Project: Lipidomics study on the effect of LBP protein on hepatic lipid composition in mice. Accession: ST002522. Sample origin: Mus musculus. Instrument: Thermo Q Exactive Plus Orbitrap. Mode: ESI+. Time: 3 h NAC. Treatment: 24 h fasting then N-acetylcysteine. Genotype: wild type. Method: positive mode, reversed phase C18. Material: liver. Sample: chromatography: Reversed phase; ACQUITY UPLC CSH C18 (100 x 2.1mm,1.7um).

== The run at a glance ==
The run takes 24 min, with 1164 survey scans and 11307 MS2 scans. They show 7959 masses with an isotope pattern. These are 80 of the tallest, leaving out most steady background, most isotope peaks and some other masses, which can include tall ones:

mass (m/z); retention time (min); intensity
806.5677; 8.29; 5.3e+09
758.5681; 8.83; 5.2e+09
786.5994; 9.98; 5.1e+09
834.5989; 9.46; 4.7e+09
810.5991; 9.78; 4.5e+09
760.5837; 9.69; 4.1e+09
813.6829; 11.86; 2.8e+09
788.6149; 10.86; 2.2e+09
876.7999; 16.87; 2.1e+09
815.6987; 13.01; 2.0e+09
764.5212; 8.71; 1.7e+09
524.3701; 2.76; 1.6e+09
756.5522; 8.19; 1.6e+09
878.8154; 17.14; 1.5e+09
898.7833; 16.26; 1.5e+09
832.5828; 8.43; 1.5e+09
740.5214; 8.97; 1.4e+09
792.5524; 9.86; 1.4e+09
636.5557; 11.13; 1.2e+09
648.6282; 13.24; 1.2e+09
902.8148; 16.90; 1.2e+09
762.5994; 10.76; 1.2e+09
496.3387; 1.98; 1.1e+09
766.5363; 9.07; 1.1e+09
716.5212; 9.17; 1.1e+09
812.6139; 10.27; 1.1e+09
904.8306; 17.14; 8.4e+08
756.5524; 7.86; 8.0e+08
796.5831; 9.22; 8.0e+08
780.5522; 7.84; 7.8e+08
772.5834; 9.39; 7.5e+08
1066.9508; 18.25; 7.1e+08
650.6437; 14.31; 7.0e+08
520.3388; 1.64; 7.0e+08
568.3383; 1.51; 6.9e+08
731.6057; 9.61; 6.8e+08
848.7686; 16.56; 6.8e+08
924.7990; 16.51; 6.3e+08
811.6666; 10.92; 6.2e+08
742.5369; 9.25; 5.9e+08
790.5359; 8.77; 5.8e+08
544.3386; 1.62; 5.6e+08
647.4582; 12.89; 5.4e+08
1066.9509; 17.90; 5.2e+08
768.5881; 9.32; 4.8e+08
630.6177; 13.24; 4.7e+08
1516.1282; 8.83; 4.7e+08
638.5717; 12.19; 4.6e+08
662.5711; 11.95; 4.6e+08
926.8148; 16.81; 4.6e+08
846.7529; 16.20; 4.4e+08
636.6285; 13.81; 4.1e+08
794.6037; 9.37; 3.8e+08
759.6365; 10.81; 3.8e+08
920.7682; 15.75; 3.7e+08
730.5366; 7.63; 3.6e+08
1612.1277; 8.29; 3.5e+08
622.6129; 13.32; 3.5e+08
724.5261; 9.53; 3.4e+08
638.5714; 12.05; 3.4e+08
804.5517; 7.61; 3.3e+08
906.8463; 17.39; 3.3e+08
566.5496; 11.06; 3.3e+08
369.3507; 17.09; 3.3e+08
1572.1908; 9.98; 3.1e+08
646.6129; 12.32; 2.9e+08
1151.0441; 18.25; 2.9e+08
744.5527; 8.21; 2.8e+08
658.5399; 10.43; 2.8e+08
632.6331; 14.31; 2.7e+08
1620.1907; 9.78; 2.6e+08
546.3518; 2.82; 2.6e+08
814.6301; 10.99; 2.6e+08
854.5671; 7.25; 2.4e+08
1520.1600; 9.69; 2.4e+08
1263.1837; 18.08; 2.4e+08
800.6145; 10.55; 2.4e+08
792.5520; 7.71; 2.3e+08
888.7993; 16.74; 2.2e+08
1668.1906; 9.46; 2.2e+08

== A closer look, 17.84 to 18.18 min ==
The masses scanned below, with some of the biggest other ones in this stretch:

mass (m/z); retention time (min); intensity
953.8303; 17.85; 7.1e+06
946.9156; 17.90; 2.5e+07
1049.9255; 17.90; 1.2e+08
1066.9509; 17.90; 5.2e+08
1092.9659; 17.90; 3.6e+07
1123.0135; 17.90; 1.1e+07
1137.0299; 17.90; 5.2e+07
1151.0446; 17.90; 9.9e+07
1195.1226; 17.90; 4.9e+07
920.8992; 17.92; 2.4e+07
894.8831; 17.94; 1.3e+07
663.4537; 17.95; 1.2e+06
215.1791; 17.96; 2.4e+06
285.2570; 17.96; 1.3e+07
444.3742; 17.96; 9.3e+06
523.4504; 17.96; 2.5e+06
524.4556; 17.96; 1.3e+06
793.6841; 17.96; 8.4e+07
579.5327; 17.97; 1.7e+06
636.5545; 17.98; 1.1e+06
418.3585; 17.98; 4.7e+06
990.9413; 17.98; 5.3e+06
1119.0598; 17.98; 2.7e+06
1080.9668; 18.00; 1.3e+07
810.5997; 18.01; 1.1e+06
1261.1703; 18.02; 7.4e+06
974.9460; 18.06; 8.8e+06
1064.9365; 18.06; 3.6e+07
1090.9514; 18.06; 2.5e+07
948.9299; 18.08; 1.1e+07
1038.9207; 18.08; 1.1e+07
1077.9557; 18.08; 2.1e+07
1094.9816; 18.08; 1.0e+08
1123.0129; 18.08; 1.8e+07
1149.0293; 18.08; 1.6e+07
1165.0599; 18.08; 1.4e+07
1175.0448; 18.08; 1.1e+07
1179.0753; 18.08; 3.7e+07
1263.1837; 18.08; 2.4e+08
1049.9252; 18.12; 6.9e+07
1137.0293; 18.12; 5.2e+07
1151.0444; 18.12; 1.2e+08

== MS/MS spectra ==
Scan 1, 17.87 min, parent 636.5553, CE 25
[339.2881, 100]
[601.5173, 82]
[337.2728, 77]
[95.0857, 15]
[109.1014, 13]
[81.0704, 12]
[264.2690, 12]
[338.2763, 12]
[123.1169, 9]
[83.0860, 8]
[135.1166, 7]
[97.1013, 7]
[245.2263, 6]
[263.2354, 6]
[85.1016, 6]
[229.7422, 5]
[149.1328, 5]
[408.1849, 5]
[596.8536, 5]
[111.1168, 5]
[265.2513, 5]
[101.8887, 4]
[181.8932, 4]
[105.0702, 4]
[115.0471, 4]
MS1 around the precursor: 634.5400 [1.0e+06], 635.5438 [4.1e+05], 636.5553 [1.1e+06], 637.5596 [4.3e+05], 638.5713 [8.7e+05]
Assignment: The fragments point to diacylglycerol: DG 18:1_18:2, C39H70O5, [M+NH4]+. Chain lengths come from the fragments; sn-positions and double-bond positions are open.
Annotated peaks:
  81.0704: C6H9+
  83.0860: C6H11+
  85.1016: C6H13+
  95.0857: C7H11+
  97.1013: C7H13+
  109.1014: C8H13+
  111.1168: C8H15+
  123.1169: C9H15+
  135.1166: C10H15+
  149.1328: C11H17+
  245.2263: C18H29+
  264.2690: C18H34N+
  337.2728: C21H37O3+

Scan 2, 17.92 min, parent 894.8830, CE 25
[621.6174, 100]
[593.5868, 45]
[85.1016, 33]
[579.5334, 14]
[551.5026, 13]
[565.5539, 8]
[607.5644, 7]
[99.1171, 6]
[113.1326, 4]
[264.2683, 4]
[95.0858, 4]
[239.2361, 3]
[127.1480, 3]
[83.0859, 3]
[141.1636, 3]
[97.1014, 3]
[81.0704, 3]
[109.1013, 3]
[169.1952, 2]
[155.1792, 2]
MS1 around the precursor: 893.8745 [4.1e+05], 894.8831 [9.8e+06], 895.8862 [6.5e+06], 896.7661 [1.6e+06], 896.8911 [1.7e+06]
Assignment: Tentative composition C57H116NO5+.
Annotated peaks:
  85.1016: C6H13+
  95.0858: C7H11+
  99.1171: C7H15+
  113.1326: C8H17+
  264.2683: C18H34N+
  565.5539: C37H73O3+
  593.5868: C39H77O3+
  621.6174: C41H81O3+

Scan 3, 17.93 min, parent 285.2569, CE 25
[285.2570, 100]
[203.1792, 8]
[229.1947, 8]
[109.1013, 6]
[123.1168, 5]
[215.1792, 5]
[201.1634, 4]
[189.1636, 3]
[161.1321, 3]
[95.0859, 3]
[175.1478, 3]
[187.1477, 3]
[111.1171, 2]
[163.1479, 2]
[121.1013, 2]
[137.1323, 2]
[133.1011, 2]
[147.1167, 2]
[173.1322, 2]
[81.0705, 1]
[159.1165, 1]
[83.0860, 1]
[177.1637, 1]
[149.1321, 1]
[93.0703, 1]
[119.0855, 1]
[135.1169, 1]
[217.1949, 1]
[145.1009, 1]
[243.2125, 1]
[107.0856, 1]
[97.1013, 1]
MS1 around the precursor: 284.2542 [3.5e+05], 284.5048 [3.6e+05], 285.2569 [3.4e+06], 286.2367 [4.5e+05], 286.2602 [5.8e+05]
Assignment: Composition C21H33+; not identified further.
Annotated peaks:
  81.0705: C6H9+
  83.0860: C6H11+
  93.0703: C7H9+
  95.0859: C7H11+
  97.1013: C7H13+
  107.0856: C8H11+
  109.1013: C8H13+
  111.1171: C8H15+
  119.0855: C9H11+
  121.1013: C9H13+
  123.1168: C9H15+
  133.1011: C10H13+
  135.1169: C10H15+
  137.1323: C10H17+
  145.1009: C11H13+
  147.1167: C11H15+
  149.1321: C11H17+
  159.1165: C12H15+
  161.1321: C12H17+
  163.1479: C12H19+
  173.1322: C13H17+
  175.1478: C13H19+
  177.1637: C13H21+
  187.1477: C14H19+
  189.1636: C14H21+
  201.1634: C15H21+
  203.1792: C15H23+
  215.1792: C16H23+
  217.1949: C16H25+
  229.1947: C17H25+
  285.2570: C21H33+ precursor

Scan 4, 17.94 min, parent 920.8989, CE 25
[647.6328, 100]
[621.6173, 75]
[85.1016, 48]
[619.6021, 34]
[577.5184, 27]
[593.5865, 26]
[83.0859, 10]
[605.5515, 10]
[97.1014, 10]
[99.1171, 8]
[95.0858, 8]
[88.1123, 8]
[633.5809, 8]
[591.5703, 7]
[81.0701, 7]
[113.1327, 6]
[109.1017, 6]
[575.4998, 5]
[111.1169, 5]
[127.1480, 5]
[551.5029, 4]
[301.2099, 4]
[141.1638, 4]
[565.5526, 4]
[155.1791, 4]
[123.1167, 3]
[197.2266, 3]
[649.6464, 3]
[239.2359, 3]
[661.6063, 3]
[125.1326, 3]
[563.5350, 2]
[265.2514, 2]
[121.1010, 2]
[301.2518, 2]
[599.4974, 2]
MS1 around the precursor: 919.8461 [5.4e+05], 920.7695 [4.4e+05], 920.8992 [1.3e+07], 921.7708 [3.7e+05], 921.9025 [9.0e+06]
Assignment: Composition C59H118NO5+; not identified further.
Annotated peaks:
  81.0701: C6H9+
  83.0859: C6H11+
  85.1016: C6H13+
  95.0858: C7H11+
  97.1014: C7H13+
  99.1171: C7H15+
  109.1017: C8H13+
  111.1169: C8H15+
  113.1327: C8H17+
  127.1480: C9H19+
  551.5029: C35H67O4+
  591.5703: C39H75O3+
  593.5865: C39H77O3+
  619.6021: C41H79O3+
  621.6173: C41H81O3+
  647.6328: C43H83O3+

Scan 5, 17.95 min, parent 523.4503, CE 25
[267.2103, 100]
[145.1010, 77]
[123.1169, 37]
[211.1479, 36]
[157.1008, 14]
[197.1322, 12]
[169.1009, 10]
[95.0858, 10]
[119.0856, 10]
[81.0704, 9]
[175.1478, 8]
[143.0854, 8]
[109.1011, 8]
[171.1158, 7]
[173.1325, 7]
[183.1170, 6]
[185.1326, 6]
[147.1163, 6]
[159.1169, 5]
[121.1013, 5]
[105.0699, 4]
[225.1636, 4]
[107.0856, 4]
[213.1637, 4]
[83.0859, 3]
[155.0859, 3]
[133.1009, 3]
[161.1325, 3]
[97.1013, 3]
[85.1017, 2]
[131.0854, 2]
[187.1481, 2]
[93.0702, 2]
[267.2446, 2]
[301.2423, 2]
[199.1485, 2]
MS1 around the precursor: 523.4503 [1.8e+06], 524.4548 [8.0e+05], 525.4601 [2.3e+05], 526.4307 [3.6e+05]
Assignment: Composition C36H59O2+; not identified further.
Annotated peaks:
  81.0704: C6H9+
  95.0858: C7H11+
  105.0699: C8H9+
  109.1011: C8H13+
  119.0856: C9H11+
  121.1013: C9H13+
  123.1169: C9H15+
  143.0854: C11H11+
  145.1010: C11H13+
  147.1163: C11H15+
  157.1008: C12H13+
  159.1169: C12H15+
  169.1009: C13H13+
  173.1325: C13H17+
  175.1478: C13H19+
  183.1170: C14H15+
  185.1326: C14H17+
  197.1322: C15H17+
  211.1479: C16H19+
  267.2103: C20H27+

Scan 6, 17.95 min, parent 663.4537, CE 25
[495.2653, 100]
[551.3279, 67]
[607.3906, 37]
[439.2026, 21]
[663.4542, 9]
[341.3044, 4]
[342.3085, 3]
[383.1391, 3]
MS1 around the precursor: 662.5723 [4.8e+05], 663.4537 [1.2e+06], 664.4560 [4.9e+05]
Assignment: [M+H]+ of Tris(2,4-di-tert-butylphenyl)phosphate (C42H63O4P); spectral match. CC(C)(C)c1ccc(OP(=O)(Oc2ccc(C(C)(C)C)cc2C(C)(C)C)Oc2ccc(C(C)(C)C)cc2C(C)(C)C)c(C(C)(C)C)c1.
Annotated peaks:
  439.2026: C26H32O4P+
  495.2653: C30H40O4P+
  551.3279: C34H48O4P+
  607.3906: C38H56O4P+
  663.4542: C42H64O4P+ precursor

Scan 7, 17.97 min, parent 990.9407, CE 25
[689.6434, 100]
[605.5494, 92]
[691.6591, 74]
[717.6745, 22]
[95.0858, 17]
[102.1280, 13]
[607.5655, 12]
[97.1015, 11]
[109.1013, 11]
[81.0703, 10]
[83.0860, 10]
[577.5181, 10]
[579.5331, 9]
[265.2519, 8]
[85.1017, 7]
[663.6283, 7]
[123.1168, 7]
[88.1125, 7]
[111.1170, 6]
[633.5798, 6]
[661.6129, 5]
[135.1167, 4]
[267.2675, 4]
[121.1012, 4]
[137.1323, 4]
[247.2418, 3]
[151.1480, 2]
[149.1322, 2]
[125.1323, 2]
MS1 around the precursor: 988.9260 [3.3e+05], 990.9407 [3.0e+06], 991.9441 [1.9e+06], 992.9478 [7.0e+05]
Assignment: Composition C63H124NO6+; not identified further.
Annotated peaks:
  81.0703: C6H9+
  83.0860: C6H11+
  85.1017: C6H13+
  95.0858: C7H11+
  97.1015: C7H13+
  109.1013: C8H13+
  111.1170: C8H15+
  123.1168: C9H15+
  265.2519: C18H33O+
  577.5181: C37H69O4+
  579.5331: C37H71O4+
  605.5494: C39H73O4+
  607.5655: C39H75O4+
  661.6129: C43H81O4+
  663.6283: C43H83O4+
  689.6434: C45H85O4+
  691.6591: C45H87O4+
  717.6745: C47H89O4+

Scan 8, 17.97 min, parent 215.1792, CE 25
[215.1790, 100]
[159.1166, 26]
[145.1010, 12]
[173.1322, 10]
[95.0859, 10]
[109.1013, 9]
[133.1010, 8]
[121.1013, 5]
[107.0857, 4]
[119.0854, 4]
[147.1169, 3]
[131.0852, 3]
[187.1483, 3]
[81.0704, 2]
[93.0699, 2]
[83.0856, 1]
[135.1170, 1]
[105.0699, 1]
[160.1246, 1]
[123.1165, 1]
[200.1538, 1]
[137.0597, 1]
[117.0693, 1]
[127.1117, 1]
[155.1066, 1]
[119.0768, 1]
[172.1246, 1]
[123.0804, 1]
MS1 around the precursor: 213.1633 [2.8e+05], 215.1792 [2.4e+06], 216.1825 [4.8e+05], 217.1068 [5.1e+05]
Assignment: Comes out with scan 3, which has this ion among its fragments, so it may be a piece broken off in the ion source. Going by this scan only: Composition C16H23+; not identified further.
Annotated peaks:
  81.0704: C6H9+
  83.0856: C6H11+
  93.0699: C7H9+
  95.0859: C7H11+
  105.0699: C8H9+
  107.0857: C8H11+
  109.1013: C8H13+
  119.0854: C9H11+
  121.1013: C9H13+
  123.1165: C9H15+
  131.0852: C10H11+
  133.1010: C10H13+
  135.1170: C10H15+
  145.1010: C11H13+
  147.1169: C11H15+
  159.1166: C12H15+
  173.1322: C13H17+
  187.1483: C14H19+
  215.1790: C16H23+ precursor

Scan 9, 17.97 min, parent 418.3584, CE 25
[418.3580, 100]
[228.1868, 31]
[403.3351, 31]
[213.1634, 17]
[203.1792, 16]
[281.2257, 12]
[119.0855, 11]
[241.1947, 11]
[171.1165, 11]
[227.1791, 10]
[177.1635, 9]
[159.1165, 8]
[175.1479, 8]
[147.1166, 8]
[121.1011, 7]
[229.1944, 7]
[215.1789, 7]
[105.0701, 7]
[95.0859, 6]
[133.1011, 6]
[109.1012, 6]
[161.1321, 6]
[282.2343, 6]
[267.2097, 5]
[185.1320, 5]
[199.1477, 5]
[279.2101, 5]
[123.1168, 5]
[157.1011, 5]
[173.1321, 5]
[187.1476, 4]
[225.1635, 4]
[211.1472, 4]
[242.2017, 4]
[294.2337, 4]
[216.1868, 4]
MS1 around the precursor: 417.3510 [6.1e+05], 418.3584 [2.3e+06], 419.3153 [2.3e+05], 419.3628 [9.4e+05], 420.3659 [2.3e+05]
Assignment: Fragments with one fitting formula: 173.1321 C13H17+, 171.1165 C13H15+, 161.1321 C12H17+, 159.1165 C12H15+, 157.1011 C12H13+, 147.1166 C11H15+, 133.1011 C10H13+, 123.1168 C9H15+, 121.1011 C9H13+, 119.0855 C9H11+, 109.1012 C8H13+, 105.0701 C8H9+, 95.0859 C7H11+. No confident formula. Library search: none.

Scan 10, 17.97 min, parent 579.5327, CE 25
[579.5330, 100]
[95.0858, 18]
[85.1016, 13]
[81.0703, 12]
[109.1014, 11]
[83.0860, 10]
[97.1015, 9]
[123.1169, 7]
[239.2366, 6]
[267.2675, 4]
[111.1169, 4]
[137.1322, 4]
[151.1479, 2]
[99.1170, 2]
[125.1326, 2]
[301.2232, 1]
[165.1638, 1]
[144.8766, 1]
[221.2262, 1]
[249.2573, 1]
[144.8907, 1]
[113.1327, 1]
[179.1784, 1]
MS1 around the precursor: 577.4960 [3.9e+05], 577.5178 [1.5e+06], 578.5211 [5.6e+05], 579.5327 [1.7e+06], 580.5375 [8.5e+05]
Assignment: Composition C37H71O4+; not identified further.
Annotated peaks:
  81.0703: C6H9+
  83.0860: C6H11+
  85.1016: C6H13+
  95.0858: C7H11+
  97.1015: C7H13+
  99.1170: C7H15+
  109.1014: C8H13+
  111.1169: C8H15+
  113.1327: C8H17+
  123.1169: C9H15+
  125.1326: C9H17+
  137.1322: C10H17+
  151.1479: C11H19+
  165.1638: C12H21+
  221.2262: C16H29+
  239.2366: C16H31O+
  249.2573: C18H33+
  267.2675: C18H35O+
  579.5330: C37H71O4+ precursor

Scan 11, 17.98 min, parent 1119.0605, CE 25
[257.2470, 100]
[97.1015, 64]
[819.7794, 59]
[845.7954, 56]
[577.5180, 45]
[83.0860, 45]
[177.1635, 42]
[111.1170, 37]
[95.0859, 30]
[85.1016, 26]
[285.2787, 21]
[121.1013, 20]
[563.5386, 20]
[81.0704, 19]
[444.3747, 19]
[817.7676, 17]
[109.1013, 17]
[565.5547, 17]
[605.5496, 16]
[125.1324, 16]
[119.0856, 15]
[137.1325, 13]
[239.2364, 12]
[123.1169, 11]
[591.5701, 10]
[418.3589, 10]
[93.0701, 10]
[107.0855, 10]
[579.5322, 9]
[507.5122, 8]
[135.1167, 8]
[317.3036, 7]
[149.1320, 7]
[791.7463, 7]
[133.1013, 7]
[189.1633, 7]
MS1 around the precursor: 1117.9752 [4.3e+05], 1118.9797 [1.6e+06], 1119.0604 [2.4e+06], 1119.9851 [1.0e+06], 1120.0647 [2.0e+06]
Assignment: Fragments with one fitting formula: 149.1320 C11H17+, 137.1325 C10H17+, 135.1167 C10H15+, 133.1013 C10H13+, 125.1324 C9H17+, 123.1169 C9H15+, 121.1013 C9H13+, 119.0856 C9H11+, 111.1170 C8H15+, 109.1013 C8H13+, 107.0855 C8H11+, 97.1015 C7H13+, 95.0859 C7H11+, 93.0701 C7H9+, 85.1016 C6H13+, 83.0860 C6H11+, 81.0704 C6H9+. No confident formula. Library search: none.

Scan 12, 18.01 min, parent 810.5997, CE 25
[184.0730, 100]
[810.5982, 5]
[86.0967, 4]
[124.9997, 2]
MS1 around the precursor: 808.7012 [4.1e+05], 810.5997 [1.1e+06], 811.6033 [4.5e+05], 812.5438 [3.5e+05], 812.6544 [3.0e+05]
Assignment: Ion C46H85NO8P+, likely [M+H]+ of C46H84NO8P; structure open.
Annotated peaks:
  86.0967: C5H12N+
  184.0730: C5H15NO4P+
  810.5982: C46H85NO8P+ precursor

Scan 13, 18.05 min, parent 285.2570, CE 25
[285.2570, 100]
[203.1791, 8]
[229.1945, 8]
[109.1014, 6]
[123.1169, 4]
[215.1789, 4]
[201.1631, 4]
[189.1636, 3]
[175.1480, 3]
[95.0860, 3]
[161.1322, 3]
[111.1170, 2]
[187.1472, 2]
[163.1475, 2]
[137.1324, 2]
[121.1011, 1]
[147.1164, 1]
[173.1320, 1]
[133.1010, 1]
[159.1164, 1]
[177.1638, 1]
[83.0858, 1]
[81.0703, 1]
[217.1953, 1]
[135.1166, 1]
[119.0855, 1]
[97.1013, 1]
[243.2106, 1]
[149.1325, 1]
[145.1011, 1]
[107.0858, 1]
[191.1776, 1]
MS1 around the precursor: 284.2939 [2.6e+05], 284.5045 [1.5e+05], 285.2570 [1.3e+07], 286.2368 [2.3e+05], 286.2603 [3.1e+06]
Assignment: Composition C21H33+; not identified further. Class: Steroids and steroid derivatives.
Structure candidates, most likely first:
  pregnanediol, CC(O)C1CCC2C3CCC4CC(O)CCC4(C)C3CCC12C as [M+H-2H2O]+ (43%)
  5alpha-pregnene-3beta-ol, C=CC1CCC2C3CCC4CC(O)CCC4(C)C3CCC12C as [M+H-H2O]+ (4%)
  none of these (53%)
Annotated peaks:
  81.0703: C6H9+
  83.0858: C6H11+
  95.0860: C7H11+
  97.1013: C7H13+
  107.0858: C8H11+
  109.1014: C8H13+
  111.1170: C8H15+
  119.0855: C9H11+
  121.1011: C9H13+
  123.1169: C9H15+
  133.1010: C10H13+
  135.1166: C10H15+
  137.1324: C10H17+
  145.1011: C11H13+
  147.1164: C11H15+
  149.1325: C11H17+
  159.1164: C12H15+
  161.1322: C12H17+
  163.1475: C12H19+
  173.1320: C13H17+
  175.1480: C13H19+
  177.1638: C13H21+
  189.1636: C14H21+
  203.1791: C15H23+
  215.1789: C16H23+
  217.1953: C16H25+
  229.1945: C17H25+
  243.2106: C18H27+
  285.2570: C21H33+ precursor

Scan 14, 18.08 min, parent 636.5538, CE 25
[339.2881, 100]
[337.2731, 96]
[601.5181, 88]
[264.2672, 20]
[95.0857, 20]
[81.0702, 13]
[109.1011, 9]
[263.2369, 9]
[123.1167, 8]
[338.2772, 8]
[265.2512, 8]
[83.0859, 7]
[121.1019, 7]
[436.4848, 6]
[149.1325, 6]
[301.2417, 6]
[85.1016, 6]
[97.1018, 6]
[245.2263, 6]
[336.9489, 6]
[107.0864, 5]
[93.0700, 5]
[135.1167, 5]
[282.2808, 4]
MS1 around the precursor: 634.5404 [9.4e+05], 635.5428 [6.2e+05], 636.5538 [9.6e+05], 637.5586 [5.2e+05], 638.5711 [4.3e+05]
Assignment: Fragments are those of a diacylglycerol. Mass fits DG 18:1_18:2, C39H70O5, as [M+NH4]+. Double-bond positions are not determined.
Annotated peaks:
  81.0702: C6H9+
  83.0859: C6H11+
  85.1016: C6H13+
  93.0700: C7H9+
  95.0857: C7H11+
  97.1018: C7H13+
  107.0864: C8H11+
  109.1011: C8H13+
  121.1019: C9H13+
  123.1167: C9H15+
  135.1167: C10H15+
  149.1325: C11H17+
  245.2263: C18H29+
  263.2369: C18H31O+
  282.2808: C18H36NO+
  337.2731: C21H37O3+
  601.5181: C39H69O4+

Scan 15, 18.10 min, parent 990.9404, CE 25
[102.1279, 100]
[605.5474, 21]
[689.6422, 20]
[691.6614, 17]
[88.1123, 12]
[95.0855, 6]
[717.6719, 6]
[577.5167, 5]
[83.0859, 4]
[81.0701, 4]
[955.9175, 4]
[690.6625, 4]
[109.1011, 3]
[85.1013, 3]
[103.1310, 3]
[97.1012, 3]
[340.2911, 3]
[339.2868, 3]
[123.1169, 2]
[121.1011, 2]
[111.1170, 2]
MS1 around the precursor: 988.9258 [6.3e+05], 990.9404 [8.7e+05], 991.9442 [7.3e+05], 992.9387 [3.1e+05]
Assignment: Composition C63H124NO6+; not identified further.
Annotated peaks:
  95.0855: C7H11+
  691.6614: C45H87O4+

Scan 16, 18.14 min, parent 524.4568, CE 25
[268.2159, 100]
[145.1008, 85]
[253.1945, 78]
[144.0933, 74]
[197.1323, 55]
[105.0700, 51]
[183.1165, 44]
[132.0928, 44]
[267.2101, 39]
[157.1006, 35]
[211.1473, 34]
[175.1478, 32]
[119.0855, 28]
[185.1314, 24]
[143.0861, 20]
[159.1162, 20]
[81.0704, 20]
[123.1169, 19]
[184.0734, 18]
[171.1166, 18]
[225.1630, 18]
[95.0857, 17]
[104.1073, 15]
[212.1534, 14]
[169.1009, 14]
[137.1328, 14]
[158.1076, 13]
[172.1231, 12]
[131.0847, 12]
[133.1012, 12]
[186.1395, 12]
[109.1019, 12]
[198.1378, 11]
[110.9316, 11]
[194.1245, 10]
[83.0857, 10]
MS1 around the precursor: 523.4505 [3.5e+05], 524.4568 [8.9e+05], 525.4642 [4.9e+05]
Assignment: Fragments with one fitting formula: 171.1166 C13H15+, 169.1009 C13H13+, 145.1008 C11H13+, 143.0861 C11H11+, 137.1328 C10H17+, 133.1012 C10H13+, 123.1169 C9H15+, 119.0855 C9H11+, 109.1019 C8H13+, 105.0700 C8H9+, 104.1073 C5H14NO+, 95.0857 C7H11+, 83.0857 C6H11+, 81.0704 C6H9+. No confident formula. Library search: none.

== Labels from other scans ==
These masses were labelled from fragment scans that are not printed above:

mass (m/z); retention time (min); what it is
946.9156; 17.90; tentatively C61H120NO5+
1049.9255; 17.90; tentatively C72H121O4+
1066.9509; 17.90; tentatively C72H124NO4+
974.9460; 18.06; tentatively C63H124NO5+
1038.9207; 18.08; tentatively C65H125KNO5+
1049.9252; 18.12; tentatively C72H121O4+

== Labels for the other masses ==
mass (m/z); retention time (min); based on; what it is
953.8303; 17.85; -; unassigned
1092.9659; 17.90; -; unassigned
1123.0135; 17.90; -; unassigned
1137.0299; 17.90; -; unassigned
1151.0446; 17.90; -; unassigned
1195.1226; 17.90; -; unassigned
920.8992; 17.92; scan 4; C59H118NO5+
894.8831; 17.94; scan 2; tentatively C57H116NO5+
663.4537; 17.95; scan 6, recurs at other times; putatively Tris(2,4-di-tert-butylphenyl)phosphate, C42H63O4P [M+H]+, usually a lab contaminant (perhaps background, or a peak's tail)
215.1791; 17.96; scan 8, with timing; C16H23+, probably an in-source fragment of the molecule that gives 285.2570 (C21H33+)
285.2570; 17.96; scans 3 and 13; C21H33+
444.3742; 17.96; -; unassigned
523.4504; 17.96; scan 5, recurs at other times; C36H59O2+ (perhaps background, or a peak's tail)
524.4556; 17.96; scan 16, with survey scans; probably an isotope peak of 523.4504
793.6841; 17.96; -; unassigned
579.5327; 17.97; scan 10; C37H71O4+
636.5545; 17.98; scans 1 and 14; DG 18:1_18:2, C39H70O5 [M+NH4]+
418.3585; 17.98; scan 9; unassigned
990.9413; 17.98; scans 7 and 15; C63H124NO6+
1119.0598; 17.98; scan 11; unassigned
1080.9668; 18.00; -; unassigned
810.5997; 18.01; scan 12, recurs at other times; probably C46H84NO8P [M+H]+ (perhaps background, or a peak's tail)
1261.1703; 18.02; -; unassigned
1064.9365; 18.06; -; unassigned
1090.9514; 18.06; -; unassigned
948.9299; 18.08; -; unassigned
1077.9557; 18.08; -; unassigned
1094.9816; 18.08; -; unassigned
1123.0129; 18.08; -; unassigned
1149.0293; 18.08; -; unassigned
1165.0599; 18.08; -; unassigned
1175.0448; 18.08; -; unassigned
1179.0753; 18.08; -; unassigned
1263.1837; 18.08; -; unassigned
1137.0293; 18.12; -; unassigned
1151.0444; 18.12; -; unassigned